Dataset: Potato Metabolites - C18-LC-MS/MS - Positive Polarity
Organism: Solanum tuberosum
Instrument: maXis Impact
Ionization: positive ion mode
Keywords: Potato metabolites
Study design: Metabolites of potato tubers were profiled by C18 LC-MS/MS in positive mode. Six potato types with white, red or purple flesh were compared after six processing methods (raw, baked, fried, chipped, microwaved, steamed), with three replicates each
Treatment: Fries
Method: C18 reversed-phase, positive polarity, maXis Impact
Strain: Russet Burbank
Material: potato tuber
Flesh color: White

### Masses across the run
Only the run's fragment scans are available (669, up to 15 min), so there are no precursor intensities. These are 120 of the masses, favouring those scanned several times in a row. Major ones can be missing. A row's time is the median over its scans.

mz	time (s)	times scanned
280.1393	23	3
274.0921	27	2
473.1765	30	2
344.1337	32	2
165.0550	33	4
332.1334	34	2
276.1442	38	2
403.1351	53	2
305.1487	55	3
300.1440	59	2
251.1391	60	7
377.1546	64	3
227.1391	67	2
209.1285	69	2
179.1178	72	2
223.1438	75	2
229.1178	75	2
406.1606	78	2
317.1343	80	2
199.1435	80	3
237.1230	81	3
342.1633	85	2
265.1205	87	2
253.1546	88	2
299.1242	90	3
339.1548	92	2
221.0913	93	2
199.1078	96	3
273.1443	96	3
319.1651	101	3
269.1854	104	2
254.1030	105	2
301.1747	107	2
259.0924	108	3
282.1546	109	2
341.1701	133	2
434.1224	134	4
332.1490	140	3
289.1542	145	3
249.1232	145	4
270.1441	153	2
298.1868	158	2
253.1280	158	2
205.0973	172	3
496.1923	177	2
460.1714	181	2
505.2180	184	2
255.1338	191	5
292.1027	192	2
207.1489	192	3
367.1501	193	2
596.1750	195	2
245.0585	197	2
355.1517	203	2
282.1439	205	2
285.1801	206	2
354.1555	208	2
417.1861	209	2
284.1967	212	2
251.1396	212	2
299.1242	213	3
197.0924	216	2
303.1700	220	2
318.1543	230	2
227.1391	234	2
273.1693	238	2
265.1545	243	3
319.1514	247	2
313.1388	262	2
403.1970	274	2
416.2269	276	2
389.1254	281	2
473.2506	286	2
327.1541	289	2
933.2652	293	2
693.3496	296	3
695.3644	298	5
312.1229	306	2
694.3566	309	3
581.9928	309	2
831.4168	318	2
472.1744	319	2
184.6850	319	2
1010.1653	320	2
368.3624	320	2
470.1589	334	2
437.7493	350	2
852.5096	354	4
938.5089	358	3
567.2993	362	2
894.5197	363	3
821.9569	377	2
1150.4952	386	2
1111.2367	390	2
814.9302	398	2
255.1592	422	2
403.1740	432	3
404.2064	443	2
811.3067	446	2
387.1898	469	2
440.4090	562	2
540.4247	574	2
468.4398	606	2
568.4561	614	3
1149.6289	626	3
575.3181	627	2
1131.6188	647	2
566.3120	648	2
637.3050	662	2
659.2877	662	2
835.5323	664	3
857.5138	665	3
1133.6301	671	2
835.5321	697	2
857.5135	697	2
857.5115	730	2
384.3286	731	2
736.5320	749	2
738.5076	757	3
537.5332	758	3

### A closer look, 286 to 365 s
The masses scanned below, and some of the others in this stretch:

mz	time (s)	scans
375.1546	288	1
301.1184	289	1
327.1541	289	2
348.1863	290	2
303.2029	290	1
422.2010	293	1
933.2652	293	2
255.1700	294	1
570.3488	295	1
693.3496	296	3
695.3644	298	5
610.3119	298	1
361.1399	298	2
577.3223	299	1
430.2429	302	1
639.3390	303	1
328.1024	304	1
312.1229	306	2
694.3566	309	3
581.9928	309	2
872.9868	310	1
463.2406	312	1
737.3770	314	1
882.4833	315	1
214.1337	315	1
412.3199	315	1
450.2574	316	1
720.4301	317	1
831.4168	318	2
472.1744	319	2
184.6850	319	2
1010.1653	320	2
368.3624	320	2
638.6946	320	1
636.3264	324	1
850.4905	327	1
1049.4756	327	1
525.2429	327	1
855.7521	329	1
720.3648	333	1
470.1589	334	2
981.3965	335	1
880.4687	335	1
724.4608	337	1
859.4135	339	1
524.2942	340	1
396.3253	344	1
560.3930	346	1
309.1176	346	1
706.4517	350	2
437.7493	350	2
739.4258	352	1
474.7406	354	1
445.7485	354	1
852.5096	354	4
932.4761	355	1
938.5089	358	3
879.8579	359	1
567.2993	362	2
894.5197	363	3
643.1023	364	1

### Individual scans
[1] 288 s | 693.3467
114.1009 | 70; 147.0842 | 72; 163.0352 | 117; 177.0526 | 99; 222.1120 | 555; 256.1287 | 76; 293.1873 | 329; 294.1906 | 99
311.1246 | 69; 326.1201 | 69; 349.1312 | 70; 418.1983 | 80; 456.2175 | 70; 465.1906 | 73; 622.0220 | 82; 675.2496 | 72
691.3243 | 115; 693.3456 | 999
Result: [M+H]+ of C37H48N4O9; best candidate, uncertain: O=C(C=Cc1ccc(O)c(O)c1)NCCCN(CCCCNCCCNC(=O)CCc1ccc(O)c(O)c1)C(=O)CCc1ccc(O)c(O)c1. A better scan would help confirm this.
Annotated peaks:
- 693.3456 = C37H49N4O9+ precursor
- 465.1906 = C27H29O7+
- 456.2175 = C29H30NO4+
- 256.1287 = C11H18N3O4+
- 222.1120 = C12H16NO3+
- 177.0526 = C8H7N3O2+•
- 163.0352 = C4H7N2O5+
Structure candidates for C37H48N4O9 [M+H]+, most likely first:
- O=C(C=Cc1ccc(O)c(O)c1)NCCCN(CCCCNCCCNC(=O)CCc1ccc(O)c(O)c1)C(=O)CCc1ccc(O)c(O)c1: 60%
- not listed: 40%

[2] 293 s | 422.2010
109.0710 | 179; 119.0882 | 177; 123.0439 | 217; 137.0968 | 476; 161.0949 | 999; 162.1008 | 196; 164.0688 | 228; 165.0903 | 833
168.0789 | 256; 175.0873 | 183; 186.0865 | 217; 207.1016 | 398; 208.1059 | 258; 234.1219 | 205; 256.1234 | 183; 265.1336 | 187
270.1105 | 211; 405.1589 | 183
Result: C18H32NO10+; most likely C18H28O10 as [M+NH4]+. No structure assigned. A better scan would help confirm this.
Annotated peaks:
- 270.1105 = C13H18O6+•
- 207.1016 = C12H15O3+
- 168.0789 = C9H12O3+•
- 165.0903 = C10H13O2+
- 161.0949 = C11H13O+
- 137.0968 = C9H13O+
- 123.0439 = C7H7O2+

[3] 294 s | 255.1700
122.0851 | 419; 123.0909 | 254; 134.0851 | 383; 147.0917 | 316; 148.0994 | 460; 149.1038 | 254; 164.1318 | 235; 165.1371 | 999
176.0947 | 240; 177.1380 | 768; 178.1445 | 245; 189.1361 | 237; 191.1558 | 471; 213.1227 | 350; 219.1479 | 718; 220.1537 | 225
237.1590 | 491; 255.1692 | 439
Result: Tentative composition C13H23N2O3+.
Annotated peaks:
- 255.1692 = C13H23N2O3+ precursor
- 237.1590 = C13H21N2O2+ loss of H2O
- 219.1479 = C13H19N2O+ loss of 2 H2O
- 213.1227 = C10H17N2O3+ loss of C3H6
- 178.1445 = C8H20NO3+ loss of C5H3N
- 177.1380 = C11H17N2+ loss of C2H6O3
- 176.0947 = C10H12N2O+•
- 165.1371 = C10H17N2+ loss of C3H6O3
- 148.0994 = C9H12N2+•
- 123.0909 = C7H11N2+ loss of C6H12O3
Structure candidates for C13H22N2O3 [M+H]+, most likely first:
- CCCc1nc(C(=O)OCC)c(C(C)(O)CC)[nH]1: 31%
- CCCc1nc(C(=O)OCC)c(C(C)(C)OC)[nH]1: 4%
- not listed: 65%

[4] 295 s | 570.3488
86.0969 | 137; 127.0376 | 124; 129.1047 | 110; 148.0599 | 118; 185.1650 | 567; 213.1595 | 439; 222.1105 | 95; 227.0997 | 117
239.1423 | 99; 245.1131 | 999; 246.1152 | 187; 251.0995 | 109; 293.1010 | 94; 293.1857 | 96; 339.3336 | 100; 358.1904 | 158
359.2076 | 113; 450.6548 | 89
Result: C27H48N5O8+; most likely C27H47N5O8 as [M+H]+. No structure assigned. Likely class: Polypeptides. A better scan would help confirm this.
Annotated peaks:
- 358.1904 = C11H28N5O8+
- 293.1857 = C16H25N2O3+
- 245.1131 = C10H17N2O5+
- 239.1423 = C17H19O+
- 213.1595 = C11H21N2O2+
- 185.1650 = C10H21N2O+
- 148.0599 = C5H10NO4+
- 86.0969 = C5H12N+

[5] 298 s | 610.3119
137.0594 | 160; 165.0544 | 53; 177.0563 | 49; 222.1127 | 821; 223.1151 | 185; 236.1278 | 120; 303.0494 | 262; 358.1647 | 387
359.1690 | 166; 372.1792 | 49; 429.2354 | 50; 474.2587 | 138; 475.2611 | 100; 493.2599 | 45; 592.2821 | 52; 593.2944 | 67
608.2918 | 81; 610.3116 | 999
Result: Tentative composition C33H44N3O8+.
Annotated peaks:
- 610.3116 = C33H44N3O8+ precursor
- 493.2599 = C30H37O6+ loss of C3H7N3O2
- 474.2587 = C25H36N3O6+ loss of C8H8O2
- 429.2354 = C24H33N2O5+ loss of C9H11NO3
- 372.1792 = C21H26NO5+
- 358.1647 = C20H24NO5+
- 303.0494 = C15H11O7+
- 236.1278 = C13H18NO3+
- 222.1127 = C12H16NO3+
- 165.0544 = C9H9O3+
- 137.0594 = C8H9O2+

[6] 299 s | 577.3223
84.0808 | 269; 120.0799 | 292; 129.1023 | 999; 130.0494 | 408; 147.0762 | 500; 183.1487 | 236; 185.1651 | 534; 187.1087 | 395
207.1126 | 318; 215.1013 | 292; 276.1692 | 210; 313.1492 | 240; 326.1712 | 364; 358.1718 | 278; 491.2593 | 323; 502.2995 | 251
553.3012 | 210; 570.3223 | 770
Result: By mass alone: 130.0494 C5H8NO3+, 84.0808 C5H10N+.

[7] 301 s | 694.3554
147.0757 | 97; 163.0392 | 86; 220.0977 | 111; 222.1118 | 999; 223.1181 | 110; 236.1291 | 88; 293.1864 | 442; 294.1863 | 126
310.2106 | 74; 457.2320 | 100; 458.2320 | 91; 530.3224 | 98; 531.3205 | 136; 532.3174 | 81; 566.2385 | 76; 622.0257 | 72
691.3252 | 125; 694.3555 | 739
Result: C37H49N4O9+; most likely C37H48N4O9 as [M+H]+. No structure assigned. The selected precursor is its M+1 isotope peak.

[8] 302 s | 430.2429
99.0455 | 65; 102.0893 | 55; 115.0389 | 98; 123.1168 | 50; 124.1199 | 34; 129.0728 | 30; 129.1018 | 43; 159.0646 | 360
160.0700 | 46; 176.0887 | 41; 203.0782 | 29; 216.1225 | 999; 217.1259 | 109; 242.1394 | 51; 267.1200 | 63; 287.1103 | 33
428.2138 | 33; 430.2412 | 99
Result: [M+H]+ of C21H35NO8, probably COC(=O)CCC(=O)OCCN1C(C)(C)CC(OC(=O)CCC(=O)OC)CC1(C)C.
Annotated peaks:
- 430.2412 = C21H36NO8+ precursor
- 267.1200 = C14H19O5+ loss of C7H17NO3
- 242.1394 = C12H20NO4+ loss of C9H16O4
- 216.1225 = C10H18NO4+
- 159.0646 = C7H11O4+ (*CCOC(=O)CCC(=O)OC)
- 123.1168 = C9H15+
- 115.0389 = C5H7O3+ (*C(=O)CCC(=O)OC)
Structure candidates for C21H35NO8 [M+H]+, most likely first:
- COC(=O)CCC(=O)OCCN1C(C)(C)CC(OC(=O)CCC(=O)OC)CC1(C)C: 75%
- not listed: 25%

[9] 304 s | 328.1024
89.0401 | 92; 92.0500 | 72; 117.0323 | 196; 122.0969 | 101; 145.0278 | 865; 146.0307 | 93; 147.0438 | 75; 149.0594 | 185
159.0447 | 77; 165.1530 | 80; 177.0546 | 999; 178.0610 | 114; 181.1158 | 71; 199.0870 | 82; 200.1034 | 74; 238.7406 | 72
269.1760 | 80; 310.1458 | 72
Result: C14H18NO8+; most likely C14H14O8 as [M+NH4]+. No structure assigned. Likely class: Cinnamic acids and derivatives.
Annotated peaks:
- 178.0610 = C10H10O3+•
- 177.0546 = C10H9O3+ loss of C4H9NO5
- 159.0447 = C10H7O2+ loss of C4H11NO6
- 149.0594 = C9H9O2+ loss of C5H9NO6
- 147.0438 = C9H7O2+ loss of C5H11NO6
- 145.0278 = C9H5O2+ loss of C5H13NO6
- 117.0323 = C8H5O+
Structure candidates for C14H14O8 [M+NH4]+, most likely first:
- COc1cc(C=CC(=O)OC(=O)C(O)CC(=O)O)ccc1O: 15%
- feruloyl malate, COc1cc(C=CC(=O)OC(CC(=O)O)C(=O)O)ccc1O: 6%
- not listed: 79%

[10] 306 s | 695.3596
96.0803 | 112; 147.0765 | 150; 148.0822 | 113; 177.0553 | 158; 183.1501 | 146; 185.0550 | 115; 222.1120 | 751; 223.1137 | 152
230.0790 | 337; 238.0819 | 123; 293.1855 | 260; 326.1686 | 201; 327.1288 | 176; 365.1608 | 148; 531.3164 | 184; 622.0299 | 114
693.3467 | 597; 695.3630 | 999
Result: Tentative composition C37H51N4O9+. A better scan would help confirm this.
Annotated peaks:
- 695.3630 = C37H51N4O9+ precursor
- 327.1288 = C13H19N4O6+
- 326.1686 = C15H24N3O5+
- 293.1855 = C16H25N2O3+
- 238.0819 = C10H12N3O4+
- 222.1120 = C12H16NO3+
- 185.0550 = C7H9N2O4+
- 183.1501 = C10H19N2O+
- 177.0553 = C10H9O3+
- 147.0765 = C5H11N2O3+
- 96.0803 = C6H10N+
Structure candidates for C37H50N4O9 [M+H]+, most likely first:
- NCCCN(CCCCN(CCCNC(=O)CCc1ccc(O)c(O)c1)C(=O)CCc1ccc(O)c(O)c1)C(=O)CCc1ccc(O)c(O)c1: 12%
- O=C(CCc1ccc(O)c(O)c1)NCCCNCCCCN(CCCNC(=O)CCc1ccc(O)c(O)c1)C(=O)CCc1ccc(O)c(O)c1 (in silico): 5%
- not listed: 83%

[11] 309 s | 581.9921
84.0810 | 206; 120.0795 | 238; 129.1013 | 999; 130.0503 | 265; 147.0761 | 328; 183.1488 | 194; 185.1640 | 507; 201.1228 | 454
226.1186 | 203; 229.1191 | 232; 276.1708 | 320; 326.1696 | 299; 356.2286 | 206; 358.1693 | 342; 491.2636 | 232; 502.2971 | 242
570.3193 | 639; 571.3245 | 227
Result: By mass alone: 130.0503 C5H8NO3+, 84.0810 C5H10N+.

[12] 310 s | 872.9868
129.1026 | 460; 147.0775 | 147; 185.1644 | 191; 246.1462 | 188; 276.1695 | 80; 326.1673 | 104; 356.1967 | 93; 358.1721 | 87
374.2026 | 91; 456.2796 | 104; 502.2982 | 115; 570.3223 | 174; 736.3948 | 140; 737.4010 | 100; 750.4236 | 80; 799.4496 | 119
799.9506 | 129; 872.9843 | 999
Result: By mass alone: 129.1026 C6H13N2O+.

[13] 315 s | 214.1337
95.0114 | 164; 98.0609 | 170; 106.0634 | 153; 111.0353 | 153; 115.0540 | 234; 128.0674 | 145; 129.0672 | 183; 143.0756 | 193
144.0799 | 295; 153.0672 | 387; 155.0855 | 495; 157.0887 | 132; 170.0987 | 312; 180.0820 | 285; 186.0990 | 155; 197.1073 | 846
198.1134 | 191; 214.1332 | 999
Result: C13H16N3+; most likely C13H15N3 as [M+H]+. No structure assigned.

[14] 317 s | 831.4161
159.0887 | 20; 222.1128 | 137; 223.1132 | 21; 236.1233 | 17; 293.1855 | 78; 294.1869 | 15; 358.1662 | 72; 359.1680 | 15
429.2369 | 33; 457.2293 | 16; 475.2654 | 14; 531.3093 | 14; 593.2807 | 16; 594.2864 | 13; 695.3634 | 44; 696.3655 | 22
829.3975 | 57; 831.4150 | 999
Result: Tentative composition C45H59N4O11+.
Annotated peaks:
- 831.4150 = C45H59N4O11+ precursor
- 429.2369 = C24H33N2O5+
- 293.1855 = C16H25N2O3+
- 236.1233 = C8H18N3O5+
- 222.1128 = C12H16NO3+

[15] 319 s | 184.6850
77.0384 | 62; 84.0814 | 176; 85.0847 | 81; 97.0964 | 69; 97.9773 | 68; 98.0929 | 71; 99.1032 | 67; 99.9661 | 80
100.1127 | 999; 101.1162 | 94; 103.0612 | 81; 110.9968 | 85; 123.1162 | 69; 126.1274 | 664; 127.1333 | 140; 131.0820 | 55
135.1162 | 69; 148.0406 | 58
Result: Unknown.

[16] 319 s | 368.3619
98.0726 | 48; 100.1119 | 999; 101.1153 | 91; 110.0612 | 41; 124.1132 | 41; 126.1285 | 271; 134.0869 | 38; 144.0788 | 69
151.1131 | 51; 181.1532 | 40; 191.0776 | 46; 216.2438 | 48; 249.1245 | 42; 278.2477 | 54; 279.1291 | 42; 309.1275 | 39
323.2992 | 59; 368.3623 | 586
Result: Tentative composition C22H46N3O+. A better scan would help confirm this.
Annotated peaks:
- 368.3623 = C22H46N3O+ precursor
- 216.2438 = C12H30N3+ loss of C10H16O
- 126.1285 = C8H16N+
- 100.1119 = C6H14N+
Structure candidates for C22H45N3O [M+H]+, most likely first:
- C=CCCCCCCCC(=O)N(CCCCN(C)C)CCCCN(C)C (in silico): 13%
- not listed: 87%

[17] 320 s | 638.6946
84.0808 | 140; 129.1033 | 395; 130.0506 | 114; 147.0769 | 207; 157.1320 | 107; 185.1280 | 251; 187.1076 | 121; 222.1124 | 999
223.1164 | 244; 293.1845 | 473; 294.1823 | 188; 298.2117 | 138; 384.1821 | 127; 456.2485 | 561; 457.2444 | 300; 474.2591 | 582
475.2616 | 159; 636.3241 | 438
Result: By mass alone: 84.0808 C5H10N+.

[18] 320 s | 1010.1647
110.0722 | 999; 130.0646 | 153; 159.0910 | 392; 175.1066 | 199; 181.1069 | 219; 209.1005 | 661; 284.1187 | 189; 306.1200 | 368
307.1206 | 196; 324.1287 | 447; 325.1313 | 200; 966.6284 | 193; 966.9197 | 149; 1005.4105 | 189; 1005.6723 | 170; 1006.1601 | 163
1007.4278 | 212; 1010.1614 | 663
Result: By mass alone: 159.0910 C10H11N2+, 130.0646 C9H8N+.

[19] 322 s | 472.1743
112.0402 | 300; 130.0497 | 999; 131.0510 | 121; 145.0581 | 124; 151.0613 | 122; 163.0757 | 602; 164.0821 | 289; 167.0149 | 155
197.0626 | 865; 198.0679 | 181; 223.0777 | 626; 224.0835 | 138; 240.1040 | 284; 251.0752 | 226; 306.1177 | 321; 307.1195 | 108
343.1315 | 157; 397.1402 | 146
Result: Tentatively CC(C)(C)c1cc(O)c(SCC(NC(=O)CCC(N)C(=O)O)C(=O)NCC(=O)O)cc1O or a related isomer (C20H29N3O8S, [M+H]+).
Annotated peaks:
- 397.1402 = C18H25N2O6S+ loss of C2H5NO2
- 343.1315 = C15H23N2O5S+ loss of C5H7NO3
- 306.1177 = C12H20NO8+ loss of C8H10N2S
- 251.0752 = C9H15O8+
- 240.1040 = C12H18NO2S+
- 223.0777 = C12H15O2S+
- 197.0626 = C10H13O2S+
- 167.0149 = C8H7O2S+
- 164.0821 = C8H10N3O+
- 163.0757 = C10H11O2+
- 151.0613 = C8H9NO2+•
- 130.0497 = C5H8NO3+
- 112.0402 = C5H6NO2+
Structure candidates for C20H29N3O8S [M+H]+, most likely first:
- CC(C)(C)c1cc(O)c(SCC(NC(=O)CCC(N)C(=O)O)C(=O)NCC(=O)O)cc1O: 12%
- not listed: 88%

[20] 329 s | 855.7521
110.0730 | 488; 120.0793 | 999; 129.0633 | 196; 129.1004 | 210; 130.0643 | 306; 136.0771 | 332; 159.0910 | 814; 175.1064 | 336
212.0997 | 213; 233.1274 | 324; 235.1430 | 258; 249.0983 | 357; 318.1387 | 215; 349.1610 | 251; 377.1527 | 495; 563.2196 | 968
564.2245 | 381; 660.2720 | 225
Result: By mass alone: 159.0910 C10H11N2+, 130.0643 C9H8N+.

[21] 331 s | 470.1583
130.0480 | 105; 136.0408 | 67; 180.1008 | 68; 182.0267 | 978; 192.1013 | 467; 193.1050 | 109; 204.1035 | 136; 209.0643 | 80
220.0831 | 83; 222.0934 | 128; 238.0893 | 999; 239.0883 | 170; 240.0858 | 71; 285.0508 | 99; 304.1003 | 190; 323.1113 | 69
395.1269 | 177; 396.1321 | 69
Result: C20H28N3O8S+; most likely C20H27N3O8S as [M+H]+. No structure assigned.
Annotated peaks:
- 395.1269 = C18H23N2O6S+ loss of C2H5NO2
- 323.1113 = C16H19O7+ loss of C4H9N3OS
- 240.0858 = C11H14NO5+
- 238.0893 = C12H16NO2S+
- 222.0934 = C12H16NOS+
- 209.0643 = C7H13O7+
- 204.1035 = C9H18NO2S+
- 192.1013 = C11H14NO2+
- 182.0267 = C8H8NO2S+
- 180.1008 = C10H14NO2+

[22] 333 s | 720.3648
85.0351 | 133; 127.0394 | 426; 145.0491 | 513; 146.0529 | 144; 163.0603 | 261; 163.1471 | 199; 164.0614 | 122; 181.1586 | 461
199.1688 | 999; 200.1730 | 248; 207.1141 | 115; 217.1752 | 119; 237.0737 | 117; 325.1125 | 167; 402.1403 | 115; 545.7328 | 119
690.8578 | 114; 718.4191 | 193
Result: C30H58NO18+; most likely C30H54O18 as [M+NH4]+. No structure assigned. A better scan would help confirm this.
Annotated peaks:
- 325.1125 = C12H21O10+
- 237.0737 = C12H13O5+
- 199.1688 = C12H23O2+
- 181.1586 = C12H21O+
- 163.1471 = C12H19+
- 163.0603 = C6H11O5+
- 145.0491 = C6H9O4+
- 127.0394 = C6H7O3+

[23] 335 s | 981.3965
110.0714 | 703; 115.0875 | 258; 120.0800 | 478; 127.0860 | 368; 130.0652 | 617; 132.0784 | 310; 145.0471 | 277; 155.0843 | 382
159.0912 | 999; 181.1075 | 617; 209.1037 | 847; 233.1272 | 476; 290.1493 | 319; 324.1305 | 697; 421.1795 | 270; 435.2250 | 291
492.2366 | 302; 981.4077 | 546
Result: By mass alone: 130.0652 C9H8N+, 120.0800 C8H10N+, 115.0875 C5H11N2O+.

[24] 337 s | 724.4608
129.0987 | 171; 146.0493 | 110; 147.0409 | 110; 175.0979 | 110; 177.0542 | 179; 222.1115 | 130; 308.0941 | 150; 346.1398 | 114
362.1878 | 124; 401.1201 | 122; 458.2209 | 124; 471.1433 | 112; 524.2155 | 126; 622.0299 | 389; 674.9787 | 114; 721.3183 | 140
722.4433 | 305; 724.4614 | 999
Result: Not annotated.

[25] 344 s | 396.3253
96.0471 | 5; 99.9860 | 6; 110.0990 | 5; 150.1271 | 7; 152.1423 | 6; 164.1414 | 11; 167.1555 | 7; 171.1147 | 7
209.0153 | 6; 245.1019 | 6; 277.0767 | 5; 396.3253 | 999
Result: Tentative composition C27H42NO+. A better scan would help confirm this.

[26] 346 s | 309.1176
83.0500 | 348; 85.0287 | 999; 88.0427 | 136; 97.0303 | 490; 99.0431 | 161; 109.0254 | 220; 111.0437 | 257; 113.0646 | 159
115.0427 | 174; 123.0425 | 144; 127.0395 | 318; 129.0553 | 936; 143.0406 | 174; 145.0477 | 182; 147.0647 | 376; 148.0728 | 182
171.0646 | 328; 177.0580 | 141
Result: Ion formula C12H21O9+; adduct and structure open.
Annotated peaks:
- 171.0646 = C8H11O4+ loss of C4H10O5
- 147.0647 = C6H11O4+ loss of C6H10O5
- 129.0553 = C6H9O3+ loss of C6H12O6
- 127.0395 = C6H7O3+ loss of C6H14O6
- 123.0425 = C7H7O2+
- 111.0437 = C6H7O2+ loss of C6H14O7
- 99.0431 = C5H7O2+
- 85.0287 = C4H5O2+
- 83.0500 = C5H7O+

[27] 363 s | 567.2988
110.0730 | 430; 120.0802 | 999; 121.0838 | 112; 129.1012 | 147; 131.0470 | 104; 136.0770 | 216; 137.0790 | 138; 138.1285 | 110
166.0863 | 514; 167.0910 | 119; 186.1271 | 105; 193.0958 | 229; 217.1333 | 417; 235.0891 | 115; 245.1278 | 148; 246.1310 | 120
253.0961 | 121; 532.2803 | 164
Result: By mass alone: 138.1285 C9H16N+, 120.0802 C8H10N+.

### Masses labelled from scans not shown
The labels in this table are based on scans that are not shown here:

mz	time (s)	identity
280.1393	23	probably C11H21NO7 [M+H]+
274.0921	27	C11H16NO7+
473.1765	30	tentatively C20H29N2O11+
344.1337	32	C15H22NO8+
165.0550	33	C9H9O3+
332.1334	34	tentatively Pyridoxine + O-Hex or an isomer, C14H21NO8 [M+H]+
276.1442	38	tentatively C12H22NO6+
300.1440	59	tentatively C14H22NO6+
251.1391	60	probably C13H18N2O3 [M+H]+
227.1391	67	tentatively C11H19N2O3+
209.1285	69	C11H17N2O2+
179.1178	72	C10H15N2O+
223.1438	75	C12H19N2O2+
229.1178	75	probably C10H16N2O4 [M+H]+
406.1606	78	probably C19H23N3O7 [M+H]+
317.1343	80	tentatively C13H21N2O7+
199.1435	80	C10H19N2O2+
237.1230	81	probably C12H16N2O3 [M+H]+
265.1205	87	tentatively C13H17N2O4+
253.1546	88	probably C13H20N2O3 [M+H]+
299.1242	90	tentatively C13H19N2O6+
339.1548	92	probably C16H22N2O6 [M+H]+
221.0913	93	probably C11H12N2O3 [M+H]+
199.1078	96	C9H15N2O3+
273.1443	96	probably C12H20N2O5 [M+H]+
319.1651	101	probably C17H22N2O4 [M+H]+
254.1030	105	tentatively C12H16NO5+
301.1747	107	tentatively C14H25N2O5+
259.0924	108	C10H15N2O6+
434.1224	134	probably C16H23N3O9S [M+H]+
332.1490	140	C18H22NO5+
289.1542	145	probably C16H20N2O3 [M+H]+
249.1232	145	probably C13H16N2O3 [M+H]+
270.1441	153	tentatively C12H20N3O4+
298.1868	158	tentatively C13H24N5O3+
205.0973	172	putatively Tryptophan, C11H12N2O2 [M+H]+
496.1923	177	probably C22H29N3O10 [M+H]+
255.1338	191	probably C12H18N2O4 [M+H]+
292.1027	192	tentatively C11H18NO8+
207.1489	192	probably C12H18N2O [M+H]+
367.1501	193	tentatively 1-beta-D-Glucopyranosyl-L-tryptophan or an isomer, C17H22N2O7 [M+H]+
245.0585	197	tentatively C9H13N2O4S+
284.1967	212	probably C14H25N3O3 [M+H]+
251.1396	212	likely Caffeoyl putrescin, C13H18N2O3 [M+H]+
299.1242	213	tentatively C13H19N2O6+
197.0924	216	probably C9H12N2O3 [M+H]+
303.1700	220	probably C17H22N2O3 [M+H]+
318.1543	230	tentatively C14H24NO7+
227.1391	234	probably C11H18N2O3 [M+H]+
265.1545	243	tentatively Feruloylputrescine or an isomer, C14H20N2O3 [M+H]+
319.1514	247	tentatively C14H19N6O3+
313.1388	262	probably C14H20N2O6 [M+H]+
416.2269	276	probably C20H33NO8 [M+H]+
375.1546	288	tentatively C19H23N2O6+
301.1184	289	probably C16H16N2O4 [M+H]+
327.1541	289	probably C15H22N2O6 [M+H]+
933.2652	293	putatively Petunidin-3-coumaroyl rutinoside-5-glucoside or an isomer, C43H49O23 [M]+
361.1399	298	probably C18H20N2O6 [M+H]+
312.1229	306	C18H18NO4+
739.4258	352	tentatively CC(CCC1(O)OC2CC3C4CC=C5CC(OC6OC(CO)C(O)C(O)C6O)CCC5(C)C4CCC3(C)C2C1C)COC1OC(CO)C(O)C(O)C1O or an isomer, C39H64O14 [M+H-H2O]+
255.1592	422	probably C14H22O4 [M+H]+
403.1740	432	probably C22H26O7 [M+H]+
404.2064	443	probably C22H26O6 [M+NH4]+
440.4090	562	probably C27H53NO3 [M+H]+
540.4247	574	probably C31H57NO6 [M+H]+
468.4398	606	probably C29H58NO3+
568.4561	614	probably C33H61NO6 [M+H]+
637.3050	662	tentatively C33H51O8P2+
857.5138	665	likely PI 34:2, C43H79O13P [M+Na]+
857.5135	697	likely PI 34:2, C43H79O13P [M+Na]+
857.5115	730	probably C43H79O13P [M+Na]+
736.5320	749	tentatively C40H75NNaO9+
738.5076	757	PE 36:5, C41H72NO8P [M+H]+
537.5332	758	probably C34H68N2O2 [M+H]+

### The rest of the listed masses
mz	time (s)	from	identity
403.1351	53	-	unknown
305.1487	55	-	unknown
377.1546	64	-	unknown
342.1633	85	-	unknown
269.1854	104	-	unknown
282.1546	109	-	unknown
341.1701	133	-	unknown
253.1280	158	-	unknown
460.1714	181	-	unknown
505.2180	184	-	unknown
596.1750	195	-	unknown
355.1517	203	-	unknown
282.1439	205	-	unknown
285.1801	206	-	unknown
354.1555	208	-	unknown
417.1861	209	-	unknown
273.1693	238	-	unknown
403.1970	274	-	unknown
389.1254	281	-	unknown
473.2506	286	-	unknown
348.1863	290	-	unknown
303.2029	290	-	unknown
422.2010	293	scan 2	probably C18H28O10 [M+NH4]+
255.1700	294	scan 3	tentatively C13H23N2O3+
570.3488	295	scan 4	probably C27H47N5O8 [M+H]+
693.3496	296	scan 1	tentatively O=C(C=Cc1ccc(O)c(O)c1)NCCCN(CCCCNCCCNC(=O)CCc1ccc(O)c(O)c1)C(=O)CCc1ccc(O)c(O)c1, C37H48N4O9 [M+H]+
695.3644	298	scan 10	tentatively C37H51N4O9+
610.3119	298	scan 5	tentatively C33H44N3O8+
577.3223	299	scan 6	unknown
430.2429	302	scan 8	likely COC(=O)CCC(=O)OCCN1C(C)(C)CC(OC(=O)CCC(=O)OC)CC1(C)C, C21H35NO8 [M+H]+, usually a lab contaminant
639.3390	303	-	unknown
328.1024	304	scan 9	probably C14H14O8 [M+NH4]+
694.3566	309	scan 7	perhaps an isotope peak of C37H49N4O9+
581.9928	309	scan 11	unknown
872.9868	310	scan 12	unknown
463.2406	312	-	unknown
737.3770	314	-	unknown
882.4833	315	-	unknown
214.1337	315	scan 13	probably C13H15N3 [M+H]+
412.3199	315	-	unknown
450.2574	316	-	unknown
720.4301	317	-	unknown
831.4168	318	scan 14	tentatively C45H59N4O11+
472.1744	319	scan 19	tentatively CC(C)(C)c1cc(O)c(SCC(NC(=O)CCC(N)C(=O)O)C(=O)NCC(=O)O)cc1O or an isomer, C20H29N3O8S [M+H]+
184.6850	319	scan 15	unknown
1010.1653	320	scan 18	unknown
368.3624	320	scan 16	tentatively C22H46N3O+
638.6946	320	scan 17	unknown
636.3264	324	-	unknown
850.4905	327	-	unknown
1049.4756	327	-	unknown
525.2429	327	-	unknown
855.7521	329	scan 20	unknown
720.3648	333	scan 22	probably C30H54O18 [M+NH4]+
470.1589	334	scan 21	probably C20H27N3O8S [M+H]+
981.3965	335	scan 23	unknown
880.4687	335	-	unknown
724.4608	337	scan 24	unknown
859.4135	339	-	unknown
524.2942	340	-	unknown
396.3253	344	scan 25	tentatively C27H42NO+
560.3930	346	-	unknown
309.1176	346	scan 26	C12H21O9+
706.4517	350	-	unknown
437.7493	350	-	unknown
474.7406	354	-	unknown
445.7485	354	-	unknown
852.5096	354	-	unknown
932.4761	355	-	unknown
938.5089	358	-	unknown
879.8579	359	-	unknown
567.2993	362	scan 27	unknown
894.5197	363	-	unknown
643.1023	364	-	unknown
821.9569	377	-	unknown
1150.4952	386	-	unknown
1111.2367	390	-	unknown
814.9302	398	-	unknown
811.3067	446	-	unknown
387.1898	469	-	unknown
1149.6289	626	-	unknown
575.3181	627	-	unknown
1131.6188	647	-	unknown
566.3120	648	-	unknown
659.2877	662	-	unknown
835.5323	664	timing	probably [M+H]+ of the molecule that gives 857.5138 (likely PI 34:2)
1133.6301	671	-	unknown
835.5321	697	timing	probably [M+H]+ of the molecule that gives 857.5135 (likely PI 34:2)
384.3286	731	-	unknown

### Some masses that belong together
- At 665 s, 2 masses probably come from one molecule, likely PI 34:2 (C43H79O13P): 857.5138 [M+Na]+ and 835.5323 [M+H]+.
- At 697 s, 2 masses probably come from one molecule, likely PI 34:2 (C43H79O13P): 857.5135 [M+Na]+ and 835.5321 [M+H]+.